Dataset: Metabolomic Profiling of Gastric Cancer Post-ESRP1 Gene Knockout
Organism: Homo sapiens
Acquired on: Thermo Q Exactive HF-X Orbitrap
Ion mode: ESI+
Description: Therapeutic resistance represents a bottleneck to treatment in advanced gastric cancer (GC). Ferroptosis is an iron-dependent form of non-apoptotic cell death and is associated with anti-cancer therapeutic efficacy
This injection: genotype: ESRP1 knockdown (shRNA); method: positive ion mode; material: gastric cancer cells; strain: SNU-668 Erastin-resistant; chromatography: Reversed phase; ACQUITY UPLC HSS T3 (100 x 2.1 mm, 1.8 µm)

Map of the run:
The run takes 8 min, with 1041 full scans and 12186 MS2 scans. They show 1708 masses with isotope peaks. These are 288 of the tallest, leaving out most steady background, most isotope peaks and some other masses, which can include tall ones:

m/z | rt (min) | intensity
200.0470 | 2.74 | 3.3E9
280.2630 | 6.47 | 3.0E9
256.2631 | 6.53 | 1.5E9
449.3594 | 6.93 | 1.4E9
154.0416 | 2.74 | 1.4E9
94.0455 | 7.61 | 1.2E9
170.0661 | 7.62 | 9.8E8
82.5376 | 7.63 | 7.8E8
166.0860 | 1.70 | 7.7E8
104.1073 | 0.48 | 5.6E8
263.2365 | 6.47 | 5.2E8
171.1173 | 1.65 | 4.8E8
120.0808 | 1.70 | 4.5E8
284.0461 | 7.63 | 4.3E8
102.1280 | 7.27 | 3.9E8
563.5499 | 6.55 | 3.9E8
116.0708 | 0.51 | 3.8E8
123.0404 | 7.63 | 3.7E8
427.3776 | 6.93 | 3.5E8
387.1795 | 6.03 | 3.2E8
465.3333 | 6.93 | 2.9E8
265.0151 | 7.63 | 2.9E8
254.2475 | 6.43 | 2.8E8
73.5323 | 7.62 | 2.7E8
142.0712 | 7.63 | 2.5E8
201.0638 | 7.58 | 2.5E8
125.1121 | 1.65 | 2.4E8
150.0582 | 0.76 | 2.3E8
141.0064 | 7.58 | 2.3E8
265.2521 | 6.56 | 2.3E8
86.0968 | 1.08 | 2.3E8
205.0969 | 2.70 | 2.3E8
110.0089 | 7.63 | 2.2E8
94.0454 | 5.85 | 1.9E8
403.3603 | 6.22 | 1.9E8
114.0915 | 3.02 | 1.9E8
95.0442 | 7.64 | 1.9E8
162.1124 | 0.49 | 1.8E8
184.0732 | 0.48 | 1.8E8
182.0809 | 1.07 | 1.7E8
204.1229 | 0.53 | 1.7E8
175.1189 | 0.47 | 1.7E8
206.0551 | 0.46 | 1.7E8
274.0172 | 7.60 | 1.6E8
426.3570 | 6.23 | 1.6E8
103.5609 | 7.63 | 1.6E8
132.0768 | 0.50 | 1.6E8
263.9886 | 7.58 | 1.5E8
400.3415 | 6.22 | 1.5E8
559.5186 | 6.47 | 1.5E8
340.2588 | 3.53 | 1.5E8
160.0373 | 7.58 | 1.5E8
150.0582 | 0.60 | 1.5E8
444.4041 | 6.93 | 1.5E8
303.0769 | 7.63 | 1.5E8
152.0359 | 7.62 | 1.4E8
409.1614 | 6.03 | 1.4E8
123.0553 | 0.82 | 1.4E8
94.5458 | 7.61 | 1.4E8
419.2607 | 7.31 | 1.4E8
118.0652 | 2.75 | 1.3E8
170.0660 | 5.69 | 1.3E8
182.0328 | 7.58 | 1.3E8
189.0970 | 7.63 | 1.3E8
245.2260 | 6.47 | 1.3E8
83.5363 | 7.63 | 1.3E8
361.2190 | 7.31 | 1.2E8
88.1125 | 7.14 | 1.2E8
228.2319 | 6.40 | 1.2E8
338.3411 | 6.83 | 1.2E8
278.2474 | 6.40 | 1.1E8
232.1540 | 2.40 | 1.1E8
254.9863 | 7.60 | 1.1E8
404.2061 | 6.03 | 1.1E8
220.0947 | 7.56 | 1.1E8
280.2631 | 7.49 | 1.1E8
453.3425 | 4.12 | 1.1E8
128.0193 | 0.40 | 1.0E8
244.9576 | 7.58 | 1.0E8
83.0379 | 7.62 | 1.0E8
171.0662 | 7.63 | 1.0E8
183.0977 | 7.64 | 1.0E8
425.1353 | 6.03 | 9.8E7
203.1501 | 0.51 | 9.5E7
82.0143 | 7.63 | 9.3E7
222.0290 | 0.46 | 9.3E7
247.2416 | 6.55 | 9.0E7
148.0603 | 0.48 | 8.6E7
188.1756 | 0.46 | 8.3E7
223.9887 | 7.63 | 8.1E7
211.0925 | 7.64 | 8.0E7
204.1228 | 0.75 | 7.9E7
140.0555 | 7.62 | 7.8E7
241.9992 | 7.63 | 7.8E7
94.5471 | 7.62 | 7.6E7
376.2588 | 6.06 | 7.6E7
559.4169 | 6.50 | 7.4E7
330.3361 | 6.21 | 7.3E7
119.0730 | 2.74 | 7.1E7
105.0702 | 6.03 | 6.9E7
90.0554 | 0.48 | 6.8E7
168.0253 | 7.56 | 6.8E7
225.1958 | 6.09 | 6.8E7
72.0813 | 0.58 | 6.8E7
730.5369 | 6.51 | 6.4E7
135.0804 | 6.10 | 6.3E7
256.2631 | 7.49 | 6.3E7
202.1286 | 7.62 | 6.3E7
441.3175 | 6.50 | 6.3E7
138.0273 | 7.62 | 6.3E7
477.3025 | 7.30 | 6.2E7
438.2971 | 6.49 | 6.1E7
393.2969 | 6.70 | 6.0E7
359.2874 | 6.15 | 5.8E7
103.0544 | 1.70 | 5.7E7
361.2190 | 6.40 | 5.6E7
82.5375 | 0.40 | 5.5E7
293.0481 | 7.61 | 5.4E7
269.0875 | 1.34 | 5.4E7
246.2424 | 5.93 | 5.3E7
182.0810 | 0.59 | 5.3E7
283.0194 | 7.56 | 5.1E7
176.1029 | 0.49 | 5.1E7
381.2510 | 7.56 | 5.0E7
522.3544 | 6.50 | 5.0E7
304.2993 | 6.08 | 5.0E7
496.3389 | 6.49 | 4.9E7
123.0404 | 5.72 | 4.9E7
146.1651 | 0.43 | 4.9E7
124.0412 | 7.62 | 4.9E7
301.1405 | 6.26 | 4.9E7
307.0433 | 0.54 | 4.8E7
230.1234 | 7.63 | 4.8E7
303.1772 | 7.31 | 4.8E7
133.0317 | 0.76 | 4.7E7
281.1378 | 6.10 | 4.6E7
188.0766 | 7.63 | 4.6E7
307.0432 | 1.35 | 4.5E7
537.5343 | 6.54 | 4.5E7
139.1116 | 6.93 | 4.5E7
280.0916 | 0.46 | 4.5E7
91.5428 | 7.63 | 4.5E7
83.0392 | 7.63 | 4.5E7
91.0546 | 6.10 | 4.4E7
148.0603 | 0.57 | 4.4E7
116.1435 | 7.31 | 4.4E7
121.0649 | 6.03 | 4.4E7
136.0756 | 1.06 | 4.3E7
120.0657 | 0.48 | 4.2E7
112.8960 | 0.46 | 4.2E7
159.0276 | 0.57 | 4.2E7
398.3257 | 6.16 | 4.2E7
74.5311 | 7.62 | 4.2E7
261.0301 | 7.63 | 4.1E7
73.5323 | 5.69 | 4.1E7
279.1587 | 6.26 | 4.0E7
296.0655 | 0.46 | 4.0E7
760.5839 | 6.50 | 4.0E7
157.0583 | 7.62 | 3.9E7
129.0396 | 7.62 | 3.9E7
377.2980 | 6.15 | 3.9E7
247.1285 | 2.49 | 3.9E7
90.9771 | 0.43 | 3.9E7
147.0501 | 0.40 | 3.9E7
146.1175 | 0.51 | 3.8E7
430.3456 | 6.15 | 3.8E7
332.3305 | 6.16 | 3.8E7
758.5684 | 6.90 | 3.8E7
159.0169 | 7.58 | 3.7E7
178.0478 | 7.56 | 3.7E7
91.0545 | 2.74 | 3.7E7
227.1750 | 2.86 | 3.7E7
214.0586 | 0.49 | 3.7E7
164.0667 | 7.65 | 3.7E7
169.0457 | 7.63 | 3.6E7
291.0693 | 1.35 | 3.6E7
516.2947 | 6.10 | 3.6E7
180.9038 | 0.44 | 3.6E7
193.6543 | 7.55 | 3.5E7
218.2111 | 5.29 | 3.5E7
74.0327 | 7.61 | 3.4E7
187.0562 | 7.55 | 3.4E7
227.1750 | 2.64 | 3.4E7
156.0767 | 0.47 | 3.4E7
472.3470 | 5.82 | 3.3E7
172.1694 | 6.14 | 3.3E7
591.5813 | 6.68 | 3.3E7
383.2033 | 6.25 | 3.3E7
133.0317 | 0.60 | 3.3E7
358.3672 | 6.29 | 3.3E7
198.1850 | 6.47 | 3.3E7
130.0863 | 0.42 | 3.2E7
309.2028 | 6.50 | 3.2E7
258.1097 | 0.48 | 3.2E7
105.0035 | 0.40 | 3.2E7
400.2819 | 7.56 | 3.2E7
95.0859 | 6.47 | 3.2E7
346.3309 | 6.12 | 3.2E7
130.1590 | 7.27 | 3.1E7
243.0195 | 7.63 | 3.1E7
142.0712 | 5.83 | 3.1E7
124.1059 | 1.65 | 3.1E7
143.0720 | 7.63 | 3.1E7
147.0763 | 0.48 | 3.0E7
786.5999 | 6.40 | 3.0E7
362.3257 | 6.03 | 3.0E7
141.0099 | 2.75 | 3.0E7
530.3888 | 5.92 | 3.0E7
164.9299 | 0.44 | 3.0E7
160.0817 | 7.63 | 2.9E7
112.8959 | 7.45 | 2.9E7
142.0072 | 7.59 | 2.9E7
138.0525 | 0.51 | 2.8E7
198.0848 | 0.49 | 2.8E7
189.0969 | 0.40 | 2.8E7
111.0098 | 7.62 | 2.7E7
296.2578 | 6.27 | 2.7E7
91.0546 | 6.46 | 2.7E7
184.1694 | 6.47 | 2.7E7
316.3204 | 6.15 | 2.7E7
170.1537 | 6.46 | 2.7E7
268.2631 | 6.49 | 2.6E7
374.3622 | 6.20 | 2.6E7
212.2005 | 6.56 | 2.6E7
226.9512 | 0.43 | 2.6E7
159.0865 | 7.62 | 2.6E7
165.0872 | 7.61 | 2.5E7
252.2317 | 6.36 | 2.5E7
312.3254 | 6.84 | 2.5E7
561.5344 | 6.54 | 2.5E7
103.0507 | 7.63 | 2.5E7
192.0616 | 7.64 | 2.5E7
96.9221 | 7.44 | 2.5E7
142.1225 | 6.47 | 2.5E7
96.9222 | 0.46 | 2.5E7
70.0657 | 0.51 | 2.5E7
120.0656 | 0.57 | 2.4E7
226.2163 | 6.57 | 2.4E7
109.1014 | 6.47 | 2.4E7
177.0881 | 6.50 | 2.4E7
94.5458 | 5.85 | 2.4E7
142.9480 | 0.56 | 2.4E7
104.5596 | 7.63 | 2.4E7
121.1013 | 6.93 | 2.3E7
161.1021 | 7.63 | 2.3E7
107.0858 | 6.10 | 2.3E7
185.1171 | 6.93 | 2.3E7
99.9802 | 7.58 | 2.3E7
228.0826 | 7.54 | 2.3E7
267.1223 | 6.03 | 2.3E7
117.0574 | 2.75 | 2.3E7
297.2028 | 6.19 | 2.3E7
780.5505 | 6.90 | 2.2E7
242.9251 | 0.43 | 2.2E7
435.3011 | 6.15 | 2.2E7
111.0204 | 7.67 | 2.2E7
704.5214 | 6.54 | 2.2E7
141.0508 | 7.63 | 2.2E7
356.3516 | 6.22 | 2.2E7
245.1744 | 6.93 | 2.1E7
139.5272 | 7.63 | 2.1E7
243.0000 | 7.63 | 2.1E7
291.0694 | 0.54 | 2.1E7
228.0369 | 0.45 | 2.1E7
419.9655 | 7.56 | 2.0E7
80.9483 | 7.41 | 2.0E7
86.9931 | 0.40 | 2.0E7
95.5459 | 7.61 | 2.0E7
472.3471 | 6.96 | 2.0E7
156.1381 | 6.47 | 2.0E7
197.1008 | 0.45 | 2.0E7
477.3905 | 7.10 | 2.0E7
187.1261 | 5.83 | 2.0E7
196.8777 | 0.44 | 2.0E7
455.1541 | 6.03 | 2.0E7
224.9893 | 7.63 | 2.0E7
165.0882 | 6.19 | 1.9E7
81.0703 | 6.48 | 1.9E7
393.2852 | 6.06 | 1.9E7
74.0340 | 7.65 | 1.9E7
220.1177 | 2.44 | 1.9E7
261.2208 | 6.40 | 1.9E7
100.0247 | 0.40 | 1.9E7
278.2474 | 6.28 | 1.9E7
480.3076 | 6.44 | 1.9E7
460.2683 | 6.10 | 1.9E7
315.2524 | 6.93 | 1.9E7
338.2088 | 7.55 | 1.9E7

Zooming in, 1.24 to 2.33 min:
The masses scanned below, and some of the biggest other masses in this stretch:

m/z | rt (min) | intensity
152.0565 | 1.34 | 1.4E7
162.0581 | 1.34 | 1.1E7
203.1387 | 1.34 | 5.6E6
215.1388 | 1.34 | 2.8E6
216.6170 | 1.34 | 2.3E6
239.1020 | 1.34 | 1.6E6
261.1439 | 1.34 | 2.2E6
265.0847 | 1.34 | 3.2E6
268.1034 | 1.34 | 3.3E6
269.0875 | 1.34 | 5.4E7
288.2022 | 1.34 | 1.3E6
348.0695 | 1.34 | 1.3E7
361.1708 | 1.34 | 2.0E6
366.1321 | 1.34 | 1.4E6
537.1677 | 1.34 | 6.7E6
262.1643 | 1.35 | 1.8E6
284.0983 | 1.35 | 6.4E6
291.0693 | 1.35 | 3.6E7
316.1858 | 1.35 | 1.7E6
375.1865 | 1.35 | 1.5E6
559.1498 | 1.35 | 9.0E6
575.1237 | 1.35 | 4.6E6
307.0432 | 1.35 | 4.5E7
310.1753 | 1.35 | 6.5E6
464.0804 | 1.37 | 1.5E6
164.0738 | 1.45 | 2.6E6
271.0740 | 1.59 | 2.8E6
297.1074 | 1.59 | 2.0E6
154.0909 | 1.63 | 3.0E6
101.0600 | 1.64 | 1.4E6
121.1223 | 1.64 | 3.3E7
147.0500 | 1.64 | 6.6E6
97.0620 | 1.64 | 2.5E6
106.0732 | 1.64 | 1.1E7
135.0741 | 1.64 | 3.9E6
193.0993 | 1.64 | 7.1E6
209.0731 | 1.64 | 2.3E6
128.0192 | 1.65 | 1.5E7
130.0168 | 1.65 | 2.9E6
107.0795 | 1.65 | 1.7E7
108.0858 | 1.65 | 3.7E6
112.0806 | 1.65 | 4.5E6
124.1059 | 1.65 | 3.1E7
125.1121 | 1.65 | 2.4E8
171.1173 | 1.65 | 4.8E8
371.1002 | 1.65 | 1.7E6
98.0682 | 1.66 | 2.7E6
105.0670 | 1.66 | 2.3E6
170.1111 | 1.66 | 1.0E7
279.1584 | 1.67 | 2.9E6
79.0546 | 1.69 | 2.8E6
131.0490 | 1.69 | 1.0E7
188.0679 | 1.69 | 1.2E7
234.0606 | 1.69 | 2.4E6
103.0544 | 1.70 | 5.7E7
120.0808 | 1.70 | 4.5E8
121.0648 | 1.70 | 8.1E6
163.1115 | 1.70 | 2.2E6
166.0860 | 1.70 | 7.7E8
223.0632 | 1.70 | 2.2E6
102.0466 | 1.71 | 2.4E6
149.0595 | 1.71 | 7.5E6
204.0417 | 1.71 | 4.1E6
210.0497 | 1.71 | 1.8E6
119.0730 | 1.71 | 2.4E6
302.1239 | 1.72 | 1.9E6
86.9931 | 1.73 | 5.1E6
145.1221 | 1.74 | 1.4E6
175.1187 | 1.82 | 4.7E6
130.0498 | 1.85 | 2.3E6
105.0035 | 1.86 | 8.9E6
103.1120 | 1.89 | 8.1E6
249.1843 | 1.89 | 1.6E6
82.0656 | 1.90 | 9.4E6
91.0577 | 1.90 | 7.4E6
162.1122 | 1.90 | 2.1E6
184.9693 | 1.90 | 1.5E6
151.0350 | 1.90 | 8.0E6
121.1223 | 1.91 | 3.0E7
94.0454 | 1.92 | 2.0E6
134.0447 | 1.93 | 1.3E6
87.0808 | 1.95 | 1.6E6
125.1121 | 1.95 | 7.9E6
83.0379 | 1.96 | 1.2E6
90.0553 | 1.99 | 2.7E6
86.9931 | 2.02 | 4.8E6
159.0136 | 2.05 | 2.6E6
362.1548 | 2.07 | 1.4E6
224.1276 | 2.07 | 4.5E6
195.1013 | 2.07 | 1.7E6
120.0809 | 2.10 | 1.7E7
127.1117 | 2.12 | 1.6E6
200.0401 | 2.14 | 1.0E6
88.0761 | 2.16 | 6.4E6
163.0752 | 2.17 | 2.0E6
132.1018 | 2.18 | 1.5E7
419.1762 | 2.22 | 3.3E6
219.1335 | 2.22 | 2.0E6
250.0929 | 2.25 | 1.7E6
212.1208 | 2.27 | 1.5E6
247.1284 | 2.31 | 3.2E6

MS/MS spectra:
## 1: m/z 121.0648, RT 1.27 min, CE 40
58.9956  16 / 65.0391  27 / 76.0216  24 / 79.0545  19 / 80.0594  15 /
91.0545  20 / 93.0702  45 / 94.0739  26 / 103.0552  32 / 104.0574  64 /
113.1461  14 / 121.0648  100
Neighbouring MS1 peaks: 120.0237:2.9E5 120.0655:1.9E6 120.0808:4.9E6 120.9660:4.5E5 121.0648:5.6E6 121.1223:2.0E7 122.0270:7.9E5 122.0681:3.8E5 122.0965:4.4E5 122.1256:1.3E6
Composition C8H9O+; not identified further. The spectrum may be mixed.

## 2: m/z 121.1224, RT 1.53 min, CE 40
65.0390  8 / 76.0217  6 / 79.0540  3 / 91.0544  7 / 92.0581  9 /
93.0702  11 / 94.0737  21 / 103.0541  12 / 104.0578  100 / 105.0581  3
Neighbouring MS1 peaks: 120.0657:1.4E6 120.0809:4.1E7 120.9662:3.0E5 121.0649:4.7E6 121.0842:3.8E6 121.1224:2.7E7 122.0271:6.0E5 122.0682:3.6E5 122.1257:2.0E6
Formula: undetermined. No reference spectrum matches.

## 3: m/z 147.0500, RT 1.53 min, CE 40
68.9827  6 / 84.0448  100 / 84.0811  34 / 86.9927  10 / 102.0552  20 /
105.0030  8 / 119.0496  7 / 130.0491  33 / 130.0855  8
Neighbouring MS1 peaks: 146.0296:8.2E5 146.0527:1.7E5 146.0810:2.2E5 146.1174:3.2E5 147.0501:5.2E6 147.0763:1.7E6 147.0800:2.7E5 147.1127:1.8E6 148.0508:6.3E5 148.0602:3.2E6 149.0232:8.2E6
Formula: undetermined. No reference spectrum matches.

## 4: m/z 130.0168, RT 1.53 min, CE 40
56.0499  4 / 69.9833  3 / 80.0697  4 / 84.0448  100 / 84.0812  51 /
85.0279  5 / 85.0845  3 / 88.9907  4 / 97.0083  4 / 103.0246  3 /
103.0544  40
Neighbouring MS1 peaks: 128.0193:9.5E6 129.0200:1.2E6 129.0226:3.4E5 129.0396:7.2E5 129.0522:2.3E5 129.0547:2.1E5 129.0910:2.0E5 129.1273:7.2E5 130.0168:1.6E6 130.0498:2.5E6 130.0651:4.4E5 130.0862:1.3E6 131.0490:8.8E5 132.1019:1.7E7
Formula: undetermined. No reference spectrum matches. The spectrum may be mixed.

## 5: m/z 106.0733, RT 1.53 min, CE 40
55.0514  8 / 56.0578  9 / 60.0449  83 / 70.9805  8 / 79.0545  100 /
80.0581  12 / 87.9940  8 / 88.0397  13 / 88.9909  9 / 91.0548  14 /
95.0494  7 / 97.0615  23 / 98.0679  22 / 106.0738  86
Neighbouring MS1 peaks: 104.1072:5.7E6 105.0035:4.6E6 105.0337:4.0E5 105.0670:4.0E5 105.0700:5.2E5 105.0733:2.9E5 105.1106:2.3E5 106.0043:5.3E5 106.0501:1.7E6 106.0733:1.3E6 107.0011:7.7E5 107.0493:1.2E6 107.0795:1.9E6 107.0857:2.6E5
Fragments with one fitting formula: 60.0449 C2H6NO+. Formula: undetermined. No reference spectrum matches. The spectrum may be mixed.

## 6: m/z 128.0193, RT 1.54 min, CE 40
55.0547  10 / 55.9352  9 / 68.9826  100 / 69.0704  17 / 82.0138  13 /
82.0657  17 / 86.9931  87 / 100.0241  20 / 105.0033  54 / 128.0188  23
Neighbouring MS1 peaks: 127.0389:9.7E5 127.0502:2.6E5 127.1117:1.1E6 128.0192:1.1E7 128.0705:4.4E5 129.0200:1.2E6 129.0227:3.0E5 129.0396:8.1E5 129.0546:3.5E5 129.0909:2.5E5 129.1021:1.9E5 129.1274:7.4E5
Reads as magnesium adduct ion (MgC3H6NO3+).

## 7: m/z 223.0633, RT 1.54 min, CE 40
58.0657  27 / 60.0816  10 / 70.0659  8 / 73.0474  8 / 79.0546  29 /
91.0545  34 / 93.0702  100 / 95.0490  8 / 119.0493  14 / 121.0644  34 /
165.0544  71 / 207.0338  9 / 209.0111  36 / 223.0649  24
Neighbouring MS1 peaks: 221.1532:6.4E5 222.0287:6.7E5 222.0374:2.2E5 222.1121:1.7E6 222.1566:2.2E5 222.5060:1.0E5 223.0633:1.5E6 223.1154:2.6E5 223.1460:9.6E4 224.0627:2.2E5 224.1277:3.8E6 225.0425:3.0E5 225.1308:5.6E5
Fragments with one fitting formula: 95.0490 C6H7O+, 93.0702 C7H9+, 91.0545 C7H7+, 79.0546 C6H7+, 58.0657 C3H8N+. Possible markers: 91.0545 (benzyl or tropylium). Formula: undetermined. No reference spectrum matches.

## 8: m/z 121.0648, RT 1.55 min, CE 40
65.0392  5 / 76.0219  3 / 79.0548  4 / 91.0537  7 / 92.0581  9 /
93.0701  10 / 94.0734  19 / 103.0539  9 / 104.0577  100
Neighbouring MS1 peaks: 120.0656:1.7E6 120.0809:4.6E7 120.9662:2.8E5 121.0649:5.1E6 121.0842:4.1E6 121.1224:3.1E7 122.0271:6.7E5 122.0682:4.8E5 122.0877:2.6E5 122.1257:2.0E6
Composition C8H9O+; not identified further. The spectrum may be mixed.

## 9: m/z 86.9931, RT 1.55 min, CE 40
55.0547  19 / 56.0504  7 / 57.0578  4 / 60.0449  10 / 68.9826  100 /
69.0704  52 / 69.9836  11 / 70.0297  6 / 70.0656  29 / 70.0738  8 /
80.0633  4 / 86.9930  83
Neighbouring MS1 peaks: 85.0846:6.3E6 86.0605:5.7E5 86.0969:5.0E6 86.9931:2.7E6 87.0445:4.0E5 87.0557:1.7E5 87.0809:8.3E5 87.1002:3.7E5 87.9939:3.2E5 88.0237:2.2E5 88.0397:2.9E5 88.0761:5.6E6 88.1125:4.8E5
Losses from the precursor: H2O to 68.9826. Formula: undetermined. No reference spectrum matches.

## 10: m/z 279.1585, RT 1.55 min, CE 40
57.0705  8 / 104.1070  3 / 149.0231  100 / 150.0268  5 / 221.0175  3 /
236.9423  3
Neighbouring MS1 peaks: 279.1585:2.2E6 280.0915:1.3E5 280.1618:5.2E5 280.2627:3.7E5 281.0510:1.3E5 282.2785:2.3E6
[M+H]+ of C16H22O4; a weak lead is Dibutyl phthalate, CCCCOC(=O)c1ccccc1C(=O)OCCCC or something close to it.
Peak formulas, by exact mass: 57.0705 C4H9+; 149.0231 C8H5O3+ (C8H18O lost)

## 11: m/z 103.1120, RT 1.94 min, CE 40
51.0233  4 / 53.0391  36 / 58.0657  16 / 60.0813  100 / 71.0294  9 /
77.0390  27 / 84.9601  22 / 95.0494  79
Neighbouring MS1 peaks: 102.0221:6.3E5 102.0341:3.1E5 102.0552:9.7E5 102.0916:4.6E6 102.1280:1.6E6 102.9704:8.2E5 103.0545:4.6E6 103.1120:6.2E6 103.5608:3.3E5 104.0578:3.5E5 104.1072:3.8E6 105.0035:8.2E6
Fragments with one fitting formula: 60.0813 C3H10N+, 58.0657 C3H8N+. Formula: undetermined. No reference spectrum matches. The spectrum may be mixed.

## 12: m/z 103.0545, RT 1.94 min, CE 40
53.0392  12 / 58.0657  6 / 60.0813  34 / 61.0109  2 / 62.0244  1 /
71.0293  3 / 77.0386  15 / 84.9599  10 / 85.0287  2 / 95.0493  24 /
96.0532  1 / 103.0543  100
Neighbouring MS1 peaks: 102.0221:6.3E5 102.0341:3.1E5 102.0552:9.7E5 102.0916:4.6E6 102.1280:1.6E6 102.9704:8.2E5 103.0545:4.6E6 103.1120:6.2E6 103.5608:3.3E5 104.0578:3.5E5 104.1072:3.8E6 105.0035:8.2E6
Ion formula probably C8H7+. Another ion of the same compound would help confirm this. The spectrum may be mixed.

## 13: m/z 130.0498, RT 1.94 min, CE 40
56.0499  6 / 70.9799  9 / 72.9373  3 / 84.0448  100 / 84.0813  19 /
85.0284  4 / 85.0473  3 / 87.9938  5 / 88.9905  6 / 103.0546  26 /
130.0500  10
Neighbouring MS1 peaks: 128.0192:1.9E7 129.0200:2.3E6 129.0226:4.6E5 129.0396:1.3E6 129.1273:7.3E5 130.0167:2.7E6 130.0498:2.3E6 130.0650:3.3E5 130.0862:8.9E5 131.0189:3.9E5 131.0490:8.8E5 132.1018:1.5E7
[M+H]+ of C5H7NO3; best candidate, uncertain: Pyroglutamic acid, O=C1CCC(C(=O)O)N1. The spectrum may be mixed.
Candidates, with the chance of each: Pyroglutamic acid, O=C1CCC(C(=O)O)N1 as [M+H]+ 68%; glutamic acid, NC(CCC(=O)O)C(=O)O as [M+H-H2O]+ 9%; other 23%
Peak formulas, by exact mass: 56.0499 C3H6N+ (C2H2O3 lost); 84.0448 C4H6NO+ (CH2O2 lost); 85.0284 C4H5O2+ (CH3NO lost); 130.0500 precursor

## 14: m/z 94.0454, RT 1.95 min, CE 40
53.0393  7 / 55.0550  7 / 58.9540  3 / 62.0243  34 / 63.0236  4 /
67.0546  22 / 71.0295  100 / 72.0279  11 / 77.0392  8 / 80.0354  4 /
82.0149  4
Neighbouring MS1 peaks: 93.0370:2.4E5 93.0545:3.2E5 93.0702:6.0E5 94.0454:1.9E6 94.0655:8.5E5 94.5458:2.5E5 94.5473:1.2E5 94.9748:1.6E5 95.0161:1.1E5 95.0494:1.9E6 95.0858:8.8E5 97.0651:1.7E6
Formula: undetermined. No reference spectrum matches.

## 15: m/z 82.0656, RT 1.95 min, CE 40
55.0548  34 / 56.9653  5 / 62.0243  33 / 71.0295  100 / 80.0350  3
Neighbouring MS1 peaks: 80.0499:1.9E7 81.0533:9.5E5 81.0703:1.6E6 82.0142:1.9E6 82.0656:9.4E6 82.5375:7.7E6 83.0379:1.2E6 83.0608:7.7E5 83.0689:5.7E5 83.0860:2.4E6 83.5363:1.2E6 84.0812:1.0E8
Losses from the precursor: HCN to 55.0548. Fragments with one fitting formula: 55.0548 C4H7+. Formula: undetermined. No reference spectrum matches. The spectrum may be mixed.

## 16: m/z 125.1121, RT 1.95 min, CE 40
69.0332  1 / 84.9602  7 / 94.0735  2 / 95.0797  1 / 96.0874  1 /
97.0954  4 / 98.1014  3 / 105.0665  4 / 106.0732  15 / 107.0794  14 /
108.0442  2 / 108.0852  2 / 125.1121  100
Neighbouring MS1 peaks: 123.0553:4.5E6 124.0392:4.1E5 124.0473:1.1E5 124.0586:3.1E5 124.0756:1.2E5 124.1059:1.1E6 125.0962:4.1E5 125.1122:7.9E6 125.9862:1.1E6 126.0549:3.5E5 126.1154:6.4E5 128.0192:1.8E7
Losses from the precursor: HCN to 98.1014. Formula: undetermined. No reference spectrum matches.

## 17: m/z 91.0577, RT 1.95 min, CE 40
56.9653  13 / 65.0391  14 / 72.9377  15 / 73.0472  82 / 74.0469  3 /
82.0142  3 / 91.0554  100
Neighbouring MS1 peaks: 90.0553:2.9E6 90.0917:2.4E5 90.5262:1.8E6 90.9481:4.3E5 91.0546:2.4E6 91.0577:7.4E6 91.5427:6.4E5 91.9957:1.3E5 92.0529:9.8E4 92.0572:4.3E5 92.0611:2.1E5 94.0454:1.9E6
Likely siloxane background ion.

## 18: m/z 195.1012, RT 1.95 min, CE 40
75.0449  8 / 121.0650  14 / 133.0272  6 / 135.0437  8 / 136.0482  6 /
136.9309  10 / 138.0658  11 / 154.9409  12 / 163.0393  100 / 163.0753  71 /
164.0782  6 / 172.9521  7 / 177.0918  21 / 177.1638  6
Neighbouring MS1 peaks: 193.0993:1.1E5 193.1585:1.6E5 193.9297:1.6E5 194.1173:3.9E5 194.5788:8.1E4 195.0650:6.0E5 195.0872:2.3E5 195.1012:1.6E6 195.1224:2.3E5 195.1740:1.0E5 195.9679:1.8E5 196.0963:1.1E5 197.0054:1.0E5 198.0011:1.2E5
Likely formula C11H14O3 ([M+H]+, ion C11H15O3+). Much of the strong signal is not assigned to this ion.

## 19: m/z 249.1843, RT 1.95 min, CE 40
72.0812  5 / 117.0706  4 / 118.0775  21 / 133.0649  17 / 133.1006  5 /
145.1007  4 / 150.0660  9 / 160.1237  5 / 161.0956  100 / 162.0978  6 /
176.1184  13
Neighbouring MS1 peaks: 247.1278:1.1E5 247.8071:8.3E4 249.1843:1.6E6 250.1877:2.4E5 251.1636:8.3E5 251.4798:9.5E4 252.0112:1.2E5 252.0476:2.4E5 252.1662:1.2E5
Likely formula C16H24O2 ([M+H]+, ion C16H25O2+).
Peak formulas, by exact mass: 118.0775 C9H10+•; 133.0649 C9H9O+ (C7H16O lost); 133.1006 C10H13+ (C6H12O2 lost); 145.1007 C11H13+ (C5H12O2 lost); 161.0956 C11H13O+ (C5H12O lost)

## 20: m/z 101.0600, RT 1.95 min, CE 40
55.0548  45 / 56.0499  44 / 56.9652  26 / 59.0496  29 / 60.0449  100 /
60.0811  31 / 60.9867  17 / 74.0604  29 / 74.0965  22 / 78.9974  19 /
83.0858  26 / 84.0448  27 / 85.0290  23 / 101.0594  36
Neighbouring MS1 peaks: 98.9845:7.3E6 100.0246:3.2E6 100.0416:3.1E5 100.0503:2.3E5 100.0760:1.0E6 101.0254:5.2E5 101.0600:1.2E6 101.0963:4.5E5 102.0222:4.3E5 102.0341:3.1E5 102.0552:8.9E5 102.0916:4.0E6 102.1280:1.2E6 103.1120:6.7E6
Composition C5H9O2+; not identified further. Possibly formed in the source. Much of the strong signal is not assigned to this ion.

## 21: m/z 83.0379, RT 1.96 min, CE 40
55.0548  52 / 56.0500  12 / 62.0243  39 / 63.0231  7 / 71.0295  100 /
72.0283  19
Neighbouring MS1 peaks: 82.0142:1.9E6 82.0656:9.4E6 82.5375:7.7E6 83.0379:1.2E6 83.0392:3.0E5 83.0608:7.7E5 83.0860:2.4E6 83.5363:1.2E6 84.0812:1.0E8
Formula: undetermined. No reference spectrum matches. The spectrum may be mixed.

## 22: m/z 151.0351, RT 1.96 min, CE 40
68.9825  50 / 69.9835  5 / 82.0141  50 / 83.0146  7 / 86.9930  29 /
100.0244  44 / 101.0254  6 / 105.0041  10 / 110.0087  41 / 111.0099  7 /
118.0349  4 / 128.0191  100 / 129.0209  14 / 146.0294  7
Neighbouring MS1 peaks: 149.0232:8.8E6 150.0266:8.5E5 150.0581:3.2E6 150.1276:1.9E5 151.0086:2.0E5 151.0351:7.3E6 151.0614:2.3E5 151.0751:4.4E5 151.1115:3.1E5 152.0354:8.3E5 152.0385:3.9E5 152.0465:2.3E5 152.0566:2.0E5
Reads as magnesium adduct ion (MgC5H7N2O2+).

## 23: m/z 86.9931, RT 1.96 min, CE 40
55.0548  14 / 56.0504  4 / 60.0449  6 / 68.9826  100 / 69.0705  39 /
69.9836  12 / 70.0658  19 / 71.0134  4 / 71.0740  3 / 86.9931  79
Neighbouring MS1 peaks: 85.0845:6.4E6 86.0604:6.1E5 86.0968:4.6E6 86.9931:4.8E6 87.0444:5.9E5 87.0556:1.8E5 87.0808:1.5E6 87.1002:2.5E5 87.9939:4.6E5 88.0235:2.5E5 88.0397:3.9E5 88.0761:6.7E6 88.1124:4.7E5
Losses from the precursor: H2O to 68.9826. Formula: undetermined. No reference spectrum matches.

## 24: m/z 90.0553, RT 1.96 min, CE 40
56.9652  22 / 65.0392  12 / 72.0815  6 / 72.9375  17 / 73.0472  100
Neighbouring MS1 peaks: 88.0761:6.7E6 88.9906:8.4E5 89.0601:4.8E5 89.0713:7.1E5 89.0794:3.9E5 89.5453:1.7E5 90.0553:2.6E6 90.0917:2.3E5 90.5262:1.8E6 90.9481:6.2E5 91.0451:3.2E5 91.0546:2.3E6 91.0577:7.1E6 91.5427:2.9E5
Likely siloxane background ion.

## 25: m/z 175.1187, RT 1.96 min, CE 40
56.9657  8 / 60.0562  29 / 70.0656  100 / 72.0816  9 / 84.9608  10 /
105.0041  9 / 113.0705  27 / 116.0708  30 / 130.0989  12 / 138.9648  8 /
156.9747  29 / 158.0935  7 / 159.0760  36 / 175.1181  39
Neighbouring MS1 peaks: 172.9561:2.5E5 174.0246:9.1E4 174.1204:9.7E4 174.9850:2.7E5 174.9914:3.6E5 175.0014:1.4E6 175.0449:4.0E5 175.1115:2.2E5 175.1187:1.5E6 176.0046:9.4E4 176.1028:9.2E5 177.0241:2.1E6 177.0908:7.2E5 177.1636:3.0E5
Likely Arginine, NC(N)=NCCCC(N)C(=O)O (C6H14N4O2, [M+H]+). This scan alone may not settle the call. The spectrum may be mixed.
Candidates for C6H14N4O2 [M+H]+, with the chance of each: Arginine, NC(N)=NCCCC(N)C(=O)O 82%; other 18%
Peak formulas, by exact mass: 70.0656 C4H8N+ (C2H7N3O2 lost); 72.0816 C4H10N+ (C2H5N3O2 lost); 113.0705 C5H9N2O+ (CH6N2O lost); 116.0708 C5H10NO2+ from *CCCC(N)C(=O)O; 158.0935 C6H12N3O2+ (NH3 lost); 175.1181 precursor

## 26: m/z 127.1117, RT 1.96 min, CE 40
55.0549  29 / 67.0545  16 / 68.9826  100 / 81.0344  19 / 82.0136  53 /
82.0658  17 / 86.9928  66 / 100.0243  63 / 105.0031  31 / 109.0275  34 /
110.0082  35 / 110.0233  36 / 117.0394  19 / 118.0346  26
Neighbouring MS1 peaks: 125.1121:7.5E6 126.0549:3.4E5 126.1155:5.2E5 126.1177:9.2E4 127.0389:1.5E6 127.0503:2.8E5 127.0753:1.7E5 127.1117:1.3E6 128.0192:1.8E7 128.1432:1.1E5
Ion formula probably C8H15O+. Another ion of the same compound would help confirm this. Much of the strong signal is not assigned to this ion. The spectrum may be mixed.

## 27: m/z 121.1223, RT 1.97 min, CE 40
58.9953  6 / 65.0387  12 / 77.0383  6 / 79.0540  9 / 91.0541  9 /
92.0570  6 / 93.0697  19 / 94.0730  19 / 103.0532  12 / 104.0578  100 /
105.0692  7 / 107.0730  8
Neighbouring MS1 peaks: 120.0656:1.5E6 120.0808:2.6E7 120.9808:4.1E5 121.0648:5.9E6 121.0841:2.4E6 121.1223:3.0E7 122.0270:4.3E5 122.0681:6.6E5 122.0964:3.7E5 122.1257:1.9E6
Formula: undetermined. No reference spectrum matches.

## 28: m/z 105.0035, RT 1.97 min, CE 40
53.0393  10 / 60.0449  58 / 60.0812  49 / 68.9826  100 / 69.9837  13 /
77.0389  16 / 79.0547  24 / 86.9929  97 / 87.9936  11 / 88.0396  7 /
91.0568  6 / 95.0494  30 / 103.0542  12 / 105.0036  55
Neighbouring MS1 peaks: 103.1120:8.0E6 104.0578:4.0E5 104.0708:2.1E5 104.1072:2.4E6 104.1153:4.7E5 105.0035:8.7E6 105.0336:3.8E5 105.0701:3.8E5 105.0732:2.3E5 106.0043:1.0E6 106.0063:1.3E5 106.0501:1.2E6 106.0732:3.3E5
Losses from the precursor: H2O to 86.9929, 2 H2O to 68.9826. Formula: undetermined. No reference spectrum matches.

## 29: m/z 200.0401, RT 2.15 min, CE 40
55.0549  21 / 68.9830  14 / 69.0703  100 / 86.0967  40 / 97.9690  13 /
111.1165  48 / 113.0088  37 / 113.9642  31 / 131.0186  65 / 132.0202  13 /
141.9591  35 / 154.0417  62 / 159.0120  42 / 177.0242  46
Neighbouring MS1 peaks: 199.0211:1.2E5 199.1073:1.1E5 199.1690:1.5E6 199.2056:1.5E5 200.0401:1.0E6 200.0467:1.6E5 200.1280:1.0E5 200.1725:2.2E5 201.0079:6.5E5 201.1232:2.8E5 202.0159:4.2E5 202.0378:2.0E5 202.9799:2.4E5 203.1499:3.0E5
Formula: undetermined. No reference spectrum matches.

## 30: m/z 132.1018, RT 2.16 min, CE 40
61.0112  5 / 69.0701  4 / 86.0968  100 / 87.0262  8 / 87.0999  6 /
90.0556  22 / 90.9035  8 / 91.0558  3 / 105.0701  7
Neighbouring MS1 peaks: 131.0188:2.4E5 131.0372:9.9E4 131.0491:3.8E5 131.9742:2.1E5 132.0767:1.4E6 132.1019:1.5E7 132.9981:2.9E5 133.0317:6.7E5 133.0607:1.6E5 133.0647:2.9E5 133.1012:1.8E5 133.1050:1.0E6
Composition C6H14NO2+; not identified further. Possibly formed in the source.
Peak formulas, by exact mass: 69.0701 C5H9+ (CH5NO2 lost); 86.0968 C5H12N+ (CH2O2 lost); 90.0556 C3H8NO2+ (C3H6 lost)

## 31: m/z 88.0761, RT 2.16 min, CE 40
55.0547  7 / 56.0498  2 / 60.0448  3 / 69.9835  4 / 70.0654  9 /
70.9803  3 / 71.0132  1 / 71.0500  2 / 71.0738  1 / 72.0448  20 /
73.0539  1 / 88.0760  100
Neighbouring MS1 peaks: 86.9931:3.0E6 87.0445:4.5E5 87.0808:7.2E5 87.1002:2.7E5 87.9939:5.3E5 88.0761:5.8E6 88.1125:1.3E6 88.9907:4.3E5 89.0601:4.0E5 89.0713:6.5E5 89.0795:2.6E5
Composition C4H10NO+; not identified further.
Candidates for C4H9NO [M+H]+, with the chance of each: Isobutyramide, CC(C)C(N)=O 34%; Dimethylacetamide, CC(=O)N(C)C 17%; Butyramide, CCCC(N)=O 13%; 2-amino-2-methylcyclopropan-1-ol, CC1(N)CC1O 4%; butanal oxime, CCCC=NO 4%; other 28%
Peak formulas, by exact mass: 56.0498 C3H6N+ (CH4O lost); 60.0448 C2H6NO+ (C2H4 lost); 70.0654 C4H8N+ (H2O lost); 71.0500 C4H7O+ (NH3 lost); 72.0448 C3H6NO+ (CH4 lost); 88.0760 precursor

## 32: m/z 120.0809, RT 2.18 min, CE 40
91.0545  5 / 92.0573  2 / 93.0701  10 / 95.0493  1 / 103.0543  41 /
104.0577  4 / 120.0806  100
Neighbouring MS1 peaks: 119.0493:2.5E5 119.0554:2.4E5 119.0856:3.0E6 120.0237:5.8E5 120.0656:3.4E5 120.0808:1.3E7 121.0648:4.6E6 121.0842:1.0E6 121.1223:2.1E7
Composition C8H10N+; not identified further. Possibly formed in the source.
Peak formulas, by exact mass: 91.0545 C7H7+ (CH3N lost); 93.0701 C7H9+ (HCN lost); 103.0543 C8H7+ (NH3 lost); 120.0806 precursor

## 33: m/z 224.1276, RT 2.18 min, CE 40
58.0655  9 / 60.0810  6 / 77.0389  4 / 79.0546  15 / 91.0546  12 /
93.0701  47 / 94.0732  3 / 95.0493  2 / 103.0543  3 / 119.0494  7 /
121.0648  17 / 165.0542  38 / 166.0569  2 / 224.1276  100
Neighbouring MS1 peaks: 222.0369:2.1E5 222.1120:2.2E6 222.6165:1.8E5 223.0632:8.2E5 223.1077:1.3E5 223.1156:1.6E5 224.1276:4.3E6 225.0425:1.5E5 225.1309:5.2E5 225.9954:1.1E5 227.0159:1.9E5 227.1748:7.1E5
Composition C12H18NO3+; not identified further.
Candidates for C12H18NO3 [M]+, with the chance of each: tyrosine betaine, C[N+](C)(C)C(Cc1ccc(O)cc1)C(=O)O 10%; C[N+](C)(C)CC(OC(=O)O)c1ccccc1 (in silico) 5%; other 85%
Peak formulas, by exact mass: 58.0655 C3H8N+ (C9H10O3 lost); 60.0810 C3H10N+ (C9H8O3 lost); 77.0389 C6H5+ (C6H13NO3 lost); 79.0546 C6H7+ (C6H11NO3 lost); 91.0546 C7H7+ (C5H11NO3 lost); 93.0701 C7H9+ (C5H9NO3 lost); 95.0493 C6H7O+ (C6H11NO2 lost); 103.0543 C8H7+ (C4H11NO3 lost); 119.0494 C8H7O+ (C4H11NO2 lost); 121.0648 C8H9O+ (C4H9NO2 lost); 165.0542 C9H9O3+ (C3H9N lost); 224.1276 precursor

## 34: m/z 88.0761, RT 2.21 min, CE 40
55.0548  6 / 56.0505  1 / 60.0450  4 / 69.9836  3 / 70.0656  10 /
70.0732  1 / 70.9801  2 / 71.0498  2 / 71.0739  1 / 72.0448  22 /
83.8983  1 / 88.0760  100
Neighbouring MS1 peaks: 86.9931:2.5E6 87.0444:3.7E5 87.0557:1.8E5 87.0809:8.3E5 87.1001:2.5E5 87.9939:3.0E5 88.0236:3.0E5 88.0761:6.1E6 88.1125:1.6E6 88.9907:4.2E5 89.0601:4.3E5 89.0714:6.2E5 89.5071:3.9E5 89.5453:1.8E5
Composition C4H10NO+; not identified further.
Candidates for C4H9NO [M+H]+, with the chance of each: Isobutyramide, CC(C)C(N)=O 34%; Dimethylacetamide, CC(=O)N(C)C 17%; Butyramide, CCCC(N)=O 13%; 2-amino-2-methylcyclopropan-1-ol, CC1(N)CC1O 4%; butanal oxime, CCCC=NO 4%; other 28%
Peak formulas, by exact mass: 56.0505 C3H6N+ (CH4O lost); 60.0450 C2H6NO+ (C2H4 lost); 70.0656 C4H8N+ (H2O lost); 71.0498 C4H7O+ (NH3 lost); 72.0448 C3H6NO+ (CH4 lost); 88.0760 precursor

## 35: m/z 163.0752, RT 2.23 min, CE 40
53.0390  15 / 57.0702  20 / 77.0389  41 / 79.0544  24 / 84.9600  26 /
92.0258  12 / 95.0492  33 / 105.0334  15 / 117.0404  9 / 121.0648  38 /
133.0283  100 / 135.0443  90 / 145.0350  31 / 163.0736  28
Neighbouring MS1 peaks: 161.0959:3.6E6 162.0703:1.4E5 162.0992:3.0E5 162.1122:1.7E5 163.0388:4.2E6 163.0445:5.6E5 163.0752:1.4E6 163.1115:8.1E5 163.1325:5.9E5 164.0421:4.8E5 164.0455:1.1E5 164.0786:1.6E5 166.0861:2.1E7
Composition C10H11O2+; not identified further. Possibly formed in the source.
Peak formulas, by exact mass: 53.0390 C4H5+ (C6H6O2 lost); 77.0389 C6H5+ (C4H6O2 lost); 79.0544 C6H7+ (C4H4O2 lost); 92.0258 C6H4O+•; 95.0492 C6H7O+ (C4H4O lost); 105.0334 C7H5O+ (C3H6O lost); 121.0648 C8H9O+ (C2H2O lost); 133.0283 C8H5O2+ (C2H6 lost); 135.0443 C8H7O2+ (C2H4 lost); 163.0736 precursor

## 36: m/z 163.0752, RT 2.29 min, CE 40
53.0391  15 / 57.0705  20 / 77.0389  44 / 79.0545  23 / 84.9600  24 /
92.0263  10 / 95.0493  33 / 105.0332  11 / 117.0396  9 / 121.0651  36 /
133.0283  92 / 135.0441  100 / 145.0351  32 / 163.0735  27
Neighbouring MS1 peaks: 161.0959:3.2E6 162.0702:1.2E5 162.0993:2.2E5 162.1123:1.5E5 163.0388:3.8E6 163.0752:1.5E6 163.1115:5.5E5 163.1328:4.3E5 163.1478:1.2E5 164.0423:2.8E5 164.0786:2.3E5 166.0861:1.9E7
Composition C10H11O2+; not identified further. Possibly formed in the source.
Peak formulas, by exact mass: 53.0391 C4H5+ (C6H6O2 lost); 77.0389 C6H5+ (C4H6O2 lost); 79.0545 C6H7+ (C4H4O2 lost); 95.0493 C6H7O+ (C4H4O lost); 105.0332 C7H5O+ (C3H6O lost); 121.0651 C8H9O+ (C2H2O lost); 133.0283 C8H5O2+ (C2H6 lost); 135.0441 C8H7O2+ (C2H4 lost)

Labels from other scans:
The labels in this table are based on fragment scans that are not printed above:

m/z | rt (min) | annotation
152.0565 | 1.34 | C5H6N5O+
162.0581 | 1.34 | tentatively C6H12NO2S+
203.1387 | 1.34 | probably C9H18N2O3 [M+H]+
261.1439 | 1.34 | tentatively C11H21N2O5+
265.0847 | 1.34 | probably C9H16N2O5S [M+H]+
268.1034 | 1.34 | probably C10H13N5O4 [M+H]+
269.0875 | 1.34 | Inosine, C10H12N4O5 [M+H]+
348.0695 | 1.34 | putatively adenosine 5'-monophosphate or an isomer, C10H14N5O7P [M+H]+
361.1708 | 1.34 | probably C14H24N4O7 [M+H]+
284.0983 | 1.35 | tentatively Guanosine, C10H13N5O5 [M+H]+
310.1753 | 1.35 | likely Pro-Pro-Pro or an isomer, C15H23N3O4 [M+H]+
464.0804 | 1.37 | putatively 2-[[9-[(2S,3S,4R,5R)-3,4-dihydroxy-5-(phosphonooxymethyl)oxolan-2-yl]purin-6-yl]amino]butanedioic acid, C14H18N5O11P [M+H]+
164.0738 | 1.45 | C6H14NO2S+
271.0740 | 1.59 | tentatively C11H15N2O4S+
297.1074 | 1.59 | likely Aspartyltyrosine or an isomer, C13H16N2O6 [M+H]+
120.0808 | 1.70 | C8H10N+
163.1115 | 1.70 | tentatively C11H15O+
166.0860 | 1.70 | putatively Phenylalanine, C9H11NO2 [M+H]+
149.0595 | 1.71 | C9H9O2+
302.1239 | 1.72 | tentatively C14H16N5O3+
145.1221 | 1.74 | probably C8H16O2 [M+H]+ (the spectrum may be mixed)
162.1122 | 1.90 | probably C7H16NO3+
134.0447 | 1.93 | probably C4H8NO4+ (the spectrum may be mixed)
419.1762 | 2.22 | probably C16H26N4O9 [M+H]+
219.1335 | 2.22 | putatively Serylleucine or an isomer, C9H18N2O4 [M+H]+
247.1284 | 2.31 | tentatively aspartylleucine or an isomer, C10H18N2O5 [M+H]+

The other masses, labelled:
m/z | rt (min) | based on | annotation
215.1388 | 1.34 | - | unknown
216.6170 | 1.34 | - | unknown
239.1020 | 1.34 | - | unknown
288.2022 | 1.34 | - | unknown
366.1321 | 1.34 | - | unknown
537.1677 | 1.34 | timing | probably [2M+H]+ of the molecule that gives 269.0875 (Inosine)
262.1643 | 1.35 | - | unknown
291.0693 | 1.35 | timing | probably [M+Na]+ of the molecule that gives 269.0875 (Inosine)
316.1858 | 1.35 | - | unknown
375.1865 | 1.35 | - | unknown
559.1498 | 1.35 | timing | probably [2M+Na]+ of the molecule that gives 269.0875 (Inosine)
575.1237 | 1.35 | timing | probably [2M+K]+ of the molecule that gives 269.0875 (Inosine)
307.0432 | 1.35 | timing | probably [M+K]+ of the molecule that gives 269.0875 (Inosine)
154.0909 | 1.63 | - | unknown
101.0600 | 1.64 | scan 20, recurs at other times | probably C5H9O2+ (the spectrum may be mixed) (perhaps background, or a peak's tail)
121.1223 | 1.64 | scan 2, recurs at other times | unknown (perhaps background, or a peak's tail)
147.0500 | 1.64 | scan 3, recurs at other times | unknown (perhaps background, or a peak's tail)
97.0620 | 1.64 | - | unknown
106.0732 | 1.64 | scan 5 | unknown
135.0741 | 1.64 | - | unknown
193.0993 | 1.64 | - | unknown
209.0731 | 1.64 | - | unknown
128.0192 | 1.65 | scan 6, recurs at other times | probably a magnesium adduct ion (perhaps background, or a peak's tail)
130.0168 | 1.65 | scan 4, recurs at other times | unknown (perhaps background, or a peak's tail)
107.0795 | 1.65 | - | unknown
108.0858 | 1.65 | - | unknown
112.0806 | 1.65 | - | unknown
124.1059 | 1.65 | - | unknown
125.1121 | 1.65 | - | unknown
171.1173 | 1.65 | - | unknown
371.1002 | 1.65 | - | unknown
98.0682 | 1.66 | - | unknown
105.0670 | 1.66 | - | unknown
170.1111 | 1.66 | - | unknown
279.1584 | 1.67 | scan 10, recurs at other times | tentatively Dibutyl phthalate or an isomer, C16H22O4 [M+H]+, usually a lab contaminant (perhaps background, or a peak's tail)
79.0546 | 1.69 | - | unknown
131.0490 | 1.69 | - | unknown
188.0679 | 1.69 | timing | probably [M+Na]+ of the molecule that gives 166.0860 (putatively Phenylalanine)
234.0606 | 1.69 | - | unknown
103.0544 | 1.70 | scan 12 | tentatively C8H7+ (the spectrum may be mixed)
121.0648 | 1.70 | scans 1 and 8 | probably C8H9O+ (the spectrum may be mixed)
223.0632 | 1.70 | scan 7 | unknown
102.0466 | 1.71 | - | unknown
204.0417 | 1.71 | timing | probably [M+K]+ of the molecule that gives 166.0860 (putatively Phenylalanine)
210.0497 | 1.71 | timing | probably [M+2Na-H]+ of the molecule that gives 166.0860 (putatively Phenylalanine)
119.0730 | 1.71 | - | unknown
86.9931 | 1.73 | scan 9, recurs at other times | unknown (perhaps background, or a peak's tail)
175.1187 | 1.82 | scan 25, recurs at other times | likely Arginine, C6H14N4O2 [M+H]+ (the spectrum may be mixed) (perhaps background, or a peak's tail)
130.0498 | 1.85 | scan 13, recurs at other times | tentatively Pyroglutamic acid, C5H7NO3 [M+H]+ (the spectrum may be mixed) (perhaps background, or a peak's tail)
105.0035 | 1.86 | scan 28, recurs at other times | unknown (perhaps background, or a peak's tail)
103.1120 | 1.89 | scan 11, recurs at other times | unknown (perhaps background, or a peak's tail)
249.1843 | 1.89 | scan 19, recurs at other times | probably C16H24O2 [M+H]+ (perhaps background, or a peak's tail)
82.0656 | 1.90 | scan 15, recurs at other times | unknown (perhaps background, or a peak's tail)
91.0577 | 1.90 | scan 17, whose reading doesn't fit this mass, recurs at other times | unknown (perhaps background, or a peak's tail)
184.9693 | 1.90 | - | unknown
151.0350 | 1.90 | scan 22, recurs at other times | probably a magnesium adduct ion (perhaps background, or a peak's tail)
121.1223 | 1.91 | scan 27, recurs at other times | unknown (perhaps background, or a peak's tail)
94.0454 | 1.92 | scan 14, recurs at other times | unknown (perhaps background, or a peak's tail)
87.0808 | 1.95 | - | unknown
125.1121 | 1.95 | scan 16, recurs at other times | unknown (perhaps background, or a peak's tail)
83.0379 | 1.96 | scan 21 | unknown
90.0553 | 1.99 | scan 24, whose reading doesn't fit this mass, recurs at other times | unknown (perhaps background, or a peak's tail)
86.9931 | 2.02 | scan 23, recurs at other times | unknown (perhaps background, or a peak's tail)
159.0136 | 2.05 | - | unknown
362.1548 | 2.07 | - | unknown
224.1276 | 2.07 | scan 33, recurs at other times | C12H18NO3+ (perhaps background, or a peak's tail)
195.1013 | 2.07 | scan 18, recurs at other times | probably C11H14O3 [M+H]+ (the spectrum may be mixed) (perhaps background, or a peak's tail)
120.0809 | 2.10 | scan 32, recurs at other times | C8H10N+ (perhaps background, or a peak's tail)
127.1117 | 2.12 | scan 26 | tentatively C8H15O+ (the spectrum may be mixed)
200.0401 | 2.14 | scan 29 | unknown
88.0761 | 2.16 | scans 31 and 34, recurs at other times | C4H10NO+ (perhaps background, or a peak's tail)
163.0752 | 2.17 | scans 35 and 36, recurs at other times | C10H11O2+ (perhaps background, or a peak's tail)
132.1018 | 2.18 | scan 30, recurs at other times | C6H14NO2+ (perhaps background, or a peak's tail)
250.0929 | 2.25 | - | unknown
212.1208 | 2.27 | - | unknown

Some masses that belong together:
- At 1.34 min, 6 masses probably come from one molecule, Inosine (C10H12N4O5): 269.0875 [M+H]+, 291.0693 [M+Na]+, 307.0432 [M+K]+, 537.1677 [2M+H]+, 559.1498 [2M+Na]+ and 575.1237 [2M+K]+.
- At 1.70 min, 4 masses probably come from one molecule, putatively Phenylalanine (C9H11NO2): 166.0860 [M+H]+, 188.0679 [M+Na]+, 204.0417 [M+K]+ and 210.0497 [M+2Na-H]+.